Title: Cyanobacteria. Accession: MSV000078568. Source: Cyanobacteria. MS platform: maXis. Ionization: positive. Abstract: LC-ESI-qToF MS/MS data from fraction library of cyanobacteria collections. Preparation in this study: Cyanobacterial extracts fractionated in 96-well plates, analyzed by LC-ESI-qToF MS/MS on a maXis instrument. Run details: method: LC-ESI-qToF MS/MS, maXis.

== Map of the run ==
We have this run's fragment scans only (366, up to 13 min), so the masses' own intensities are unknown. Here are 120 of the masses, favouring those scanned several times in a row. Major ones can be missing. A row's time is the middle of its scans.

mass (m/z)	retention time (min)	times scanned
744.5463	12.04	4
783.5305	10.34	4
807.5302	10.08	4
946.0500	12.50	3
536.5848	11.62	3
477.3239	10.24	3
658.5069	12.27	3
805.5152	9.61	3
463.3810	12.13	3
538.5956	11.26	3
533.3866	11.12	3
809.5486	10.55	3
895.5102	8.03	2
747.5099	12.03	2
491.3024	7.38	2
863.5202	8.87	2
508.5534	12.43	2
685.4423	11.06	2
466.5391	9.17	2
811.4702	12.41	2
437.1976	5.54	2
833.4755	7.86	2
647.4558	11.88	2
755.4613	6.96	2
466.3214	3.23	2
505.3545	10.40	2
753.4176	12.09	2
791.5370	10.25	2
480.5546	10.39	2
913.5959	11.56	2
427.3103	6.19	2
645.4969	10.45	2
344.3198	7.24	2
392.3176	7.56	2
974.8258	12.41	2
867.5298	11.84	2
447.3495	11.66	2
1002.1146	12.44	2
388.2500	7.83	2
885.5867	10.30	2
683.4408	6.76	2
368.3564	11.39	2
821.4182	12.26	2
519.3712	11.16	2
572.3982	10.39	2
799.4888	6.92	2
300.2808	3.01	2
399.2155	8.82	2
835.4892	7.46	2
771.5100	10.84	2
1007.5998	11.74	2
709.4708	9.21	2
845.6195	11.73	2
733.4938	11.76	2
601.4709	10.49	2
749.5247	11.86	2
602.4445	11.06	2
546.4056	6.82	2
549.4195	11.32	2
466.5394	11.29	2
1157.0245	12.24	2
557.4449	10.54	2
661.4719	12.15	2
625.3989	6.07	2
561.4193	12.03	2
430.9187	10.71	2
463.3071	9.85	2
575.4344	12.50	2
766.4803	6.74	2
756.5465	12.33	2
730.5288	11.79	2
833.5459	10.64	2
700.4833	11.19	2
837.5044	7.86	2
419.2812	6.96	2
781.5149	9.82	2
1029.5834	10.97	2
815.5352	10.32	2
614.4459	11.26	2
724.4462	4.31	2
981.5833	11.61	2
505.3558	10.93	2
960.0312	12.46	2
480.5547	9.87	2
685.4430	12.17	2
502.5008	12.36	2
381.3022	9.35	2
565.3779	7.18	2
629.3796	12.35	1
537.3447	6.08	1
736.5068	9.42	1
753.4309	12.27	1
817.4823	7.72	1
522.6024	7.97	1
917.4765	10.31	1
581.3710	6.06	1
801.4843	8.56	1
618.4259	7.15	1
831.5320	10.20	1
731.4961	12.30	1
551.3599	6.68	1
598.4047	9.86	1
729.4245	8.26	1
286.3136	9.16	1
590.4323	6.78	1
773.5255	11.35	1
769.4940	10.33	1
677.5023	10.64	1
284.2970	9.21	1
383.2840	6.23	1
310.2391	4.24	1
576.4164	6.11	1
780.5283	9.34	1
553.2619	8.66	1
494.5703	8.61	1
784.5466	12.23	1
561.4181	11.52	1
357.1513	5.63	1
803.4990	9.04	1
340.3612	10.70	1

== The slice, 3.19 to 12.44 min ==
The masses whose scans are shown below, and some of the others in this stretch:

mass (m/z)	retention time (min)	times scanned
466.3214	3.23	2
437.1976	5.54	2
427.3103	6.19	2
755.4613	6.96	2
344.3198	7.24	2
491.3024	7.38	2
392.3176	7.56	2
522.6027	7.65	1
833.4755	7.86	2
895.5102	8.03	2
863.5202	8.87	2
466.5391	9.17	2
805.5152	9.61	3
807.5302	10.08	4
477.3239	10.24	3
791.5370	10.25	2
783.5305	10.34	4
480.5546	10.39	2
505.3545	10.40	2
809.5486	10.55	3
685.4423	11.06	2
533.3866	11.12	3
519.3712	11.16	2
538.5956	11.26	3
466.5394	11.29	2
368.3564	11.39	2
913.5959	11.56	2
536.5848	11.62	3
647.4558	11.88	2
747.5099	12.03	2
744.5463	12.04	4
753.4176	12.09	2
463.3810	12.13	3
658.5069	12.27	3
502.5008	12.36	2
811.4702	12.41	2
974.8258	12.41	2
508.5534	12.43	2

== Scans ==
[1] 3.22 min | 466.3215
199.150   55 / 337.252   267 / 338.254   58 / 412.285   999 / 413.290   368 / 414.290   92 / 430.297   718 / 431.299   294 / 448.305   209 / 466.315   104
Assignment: Likely glycocholic acid, CC(CCC(=O)NCC(=O)O)C1CCC2C3C(O)CC4CC(O)CCC4(C)C3CC(O)C12C (C26H43NO6, [M+H]+). Estimated probability 0.89.
Possible structures for C26H43NO6 [M+H]+ (probability):
  glycocholic acid, CC(CCC(=O)NCC(=O)O)C1CCC2C3C(O)CC4CC(O)CCC4(C)C3CC(O)C12C 0.89
  other 0.11
Fragment ions:
  337.252 = C24H33O+
  412.285 = C26H38NO3+
  430.297 = C26H40NO4+
  448.305 = C26H42NO5+
  466.315 = C26H44NO6+ precursor

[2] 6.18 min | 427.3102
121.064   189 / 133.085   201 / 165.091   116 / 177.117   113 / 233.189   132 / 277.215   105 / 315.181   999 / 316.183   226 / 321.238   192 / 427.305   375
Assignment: [M+H]+ of C24H42O6; a weak lead is CC(C)(C)CC(C)(C)c1ccc(OCCOCCOCCOCCOCCO)cc1 or something close to it. Estimated probability 0.52.
Possible structures for C24H42O6 [M+H]+ (probability):
  CC(C)(C)CC(C)(C)c1ccc(OCCOCCOCCOCCOCCO)cc1 0.41
  other 0.59
Fragment ions:
  121.064 = C8H9O+
  165.091 = C10H13O2+
  233.189 = C16H25O+
  277.215 = C18H29O2+
  315.181 = C16H27O6+
  427.305 = C24H43O6+ precursor

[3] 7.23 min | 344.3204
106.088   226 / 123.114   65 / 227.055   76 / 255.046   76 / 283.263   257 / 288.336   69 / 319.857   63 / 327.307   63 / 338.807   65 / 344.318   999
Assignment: Ion formula probably C20H42NO3+. This scan alone may not settle the call.

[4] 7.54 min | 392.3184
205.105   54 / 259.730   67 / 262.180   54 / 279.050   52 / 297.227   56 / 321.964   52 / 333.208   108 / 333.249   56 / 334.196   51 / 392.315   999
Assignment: Ion formula probably C24H42NO3+. This scan alone may not settle the call.

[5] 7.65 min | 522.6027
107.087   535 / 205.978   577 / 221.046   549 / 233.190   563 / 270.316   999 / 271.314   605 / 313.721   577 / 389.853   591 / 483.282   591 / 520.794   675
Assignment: Ion formula probably C36H76N+. This scan alone may not settle the call.

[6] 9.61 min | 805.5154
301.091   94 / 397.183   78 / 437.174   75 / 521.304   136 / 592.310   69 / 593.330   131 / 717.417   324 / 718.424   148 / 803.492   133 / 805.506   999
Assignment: Ion formula probably C43H74NaO12+. This scan alone may not settle the call. Estimated probability 0.70.
Fragment ions:
  521.304 = C27H46NaO8+
  717.417 = C38H62NaO11+
  805.506 = C43H74NaO12+ precursor

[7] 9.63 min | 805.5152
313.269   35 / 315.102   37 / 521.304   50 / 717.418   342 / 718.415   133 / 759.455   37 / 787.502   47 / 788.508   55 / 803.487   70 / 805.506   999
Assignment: Ion formula probably C43H74NaO12+. This scan alone may not settle the call. Estimated probability 0.73.
Fragment ions:
  521.304 = C27H46NaO8+
  717.418 = C38H62NaO11+
  787.502 = C43H72NaO11+
  805.506 = C43H74NaO12+ precursor

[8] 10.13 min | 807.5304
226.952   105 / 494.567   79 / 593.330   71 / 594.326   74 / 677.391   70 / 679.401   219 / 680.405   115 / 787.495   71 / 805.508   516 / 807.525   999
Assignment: Ion formula probably C44H81KO8P+. Another ion of the same compound would help confirm this.

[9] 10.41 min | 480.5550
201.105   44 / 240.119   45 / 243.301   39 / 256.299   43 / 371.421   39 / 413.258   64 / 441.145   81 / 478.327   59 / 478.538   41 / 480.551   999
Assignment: Ion formula probably C33H70N+. This scan alone may not settle the call.

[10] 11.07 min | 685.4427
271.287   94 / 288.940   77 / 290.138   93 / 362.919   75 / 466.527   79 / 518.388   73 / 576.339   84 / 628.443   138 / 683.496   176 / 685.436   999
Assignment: Ion formula probably C42H63NaO4P+. Another ion of the same compound would help confirm this.

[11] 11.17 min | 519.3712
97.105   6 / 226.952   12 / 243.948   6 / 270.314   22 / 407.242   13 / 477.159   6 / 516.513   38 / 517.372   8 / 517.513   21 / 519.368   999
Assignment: Ion formula probably C29H52NaO6+. This scan alone may not settle the call.

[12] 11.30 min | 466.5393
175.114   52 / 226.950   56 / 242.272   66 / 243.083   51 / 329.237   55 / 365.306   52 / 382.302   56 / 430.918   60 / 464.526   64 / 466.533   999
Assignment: Ion formula probably C32H68N+. This scan alone may not settle the call.

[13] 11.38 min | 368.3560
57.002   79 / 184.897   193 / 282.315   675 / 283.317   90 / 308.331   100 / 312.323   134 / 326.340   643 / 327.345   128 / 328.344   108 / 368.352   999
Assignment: Ion formula probably C23H46NO2+. Estimated probability 0.78.
Fragment ions:
  282.315 = C19H40N+
  308.331 = C21H42N+
  312.323 = C20H42NO+
  326.340 = C21H44NO+
  368.352 = C23H46NO2+ precursor

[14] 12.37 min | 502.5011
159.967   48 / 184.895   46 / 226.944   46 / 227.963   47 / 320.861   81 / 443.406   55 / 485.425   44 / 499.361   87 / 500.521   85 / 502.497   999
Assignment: Ion formula probably C32H65NNaO+. Another ion of the same compound would help confirm this.

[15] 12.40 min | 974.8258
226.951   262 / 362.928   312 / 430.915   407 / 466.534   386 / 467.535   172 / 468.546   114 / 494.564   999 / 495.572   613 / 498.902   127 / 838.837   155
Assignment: Ion formula probably C63H108NO6+. This scan alone may not settle the call. Some main peaks are unassigned, so the spectrum may be mixed.

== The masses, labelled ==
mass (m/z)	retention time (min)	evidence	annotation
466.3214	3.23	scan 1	likely glycocholic acid, C26H43NO6 [M+H]+
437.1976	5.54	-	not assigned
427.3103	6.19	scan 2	tentatively CC(C)(C)CC(C)(C)c1ccc(OCCOCCOCCOCCOCCO)cc1 or an isomer, C24H42O6 [M+H]+, usually a lab contaminant
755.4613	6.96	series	likely an ethoxylated polymer, in a series 44.026 Da apart in neutral mass
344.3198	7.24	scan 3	tentatively C20H42NO3+
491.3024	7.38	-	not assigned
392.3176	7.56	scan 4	tentatively C24H42NO3+
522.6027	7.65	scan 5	tentatively C36H76N+
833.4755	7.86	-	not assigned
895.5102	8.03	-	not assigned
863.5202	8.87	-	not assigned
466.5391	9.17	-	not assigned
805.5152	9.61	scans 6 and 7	tentatively C43H74NaO12+
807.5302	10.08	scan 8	tentatively C44H81KO8P+
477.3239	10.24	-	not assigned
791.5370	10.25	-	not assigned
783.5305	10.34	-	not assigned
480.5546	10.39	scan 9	tentatively C33H70N+
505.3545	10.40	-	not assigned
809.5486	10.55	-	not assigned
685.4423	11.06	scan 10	tentatively C42H63NaO4P+
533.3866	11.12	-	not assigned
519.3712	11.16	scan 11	tentatively C29H52NaO6+
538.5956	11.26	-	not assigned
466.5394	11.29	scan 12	tentatively C32H68N+
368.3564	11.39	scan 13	tentatively C23H46NO2+
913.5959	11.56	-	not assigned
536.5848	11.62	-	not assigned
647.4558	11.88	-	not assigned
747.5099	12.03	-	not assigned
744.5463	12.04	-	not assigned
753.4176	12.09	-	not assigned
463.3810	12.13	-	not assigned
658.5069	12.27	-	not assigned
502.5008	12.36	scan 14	tentatively C32H65NNaO+
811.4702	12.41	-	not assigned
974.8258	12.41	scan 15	tentatively C63H108NO6+ (the spectrum may be mixed)
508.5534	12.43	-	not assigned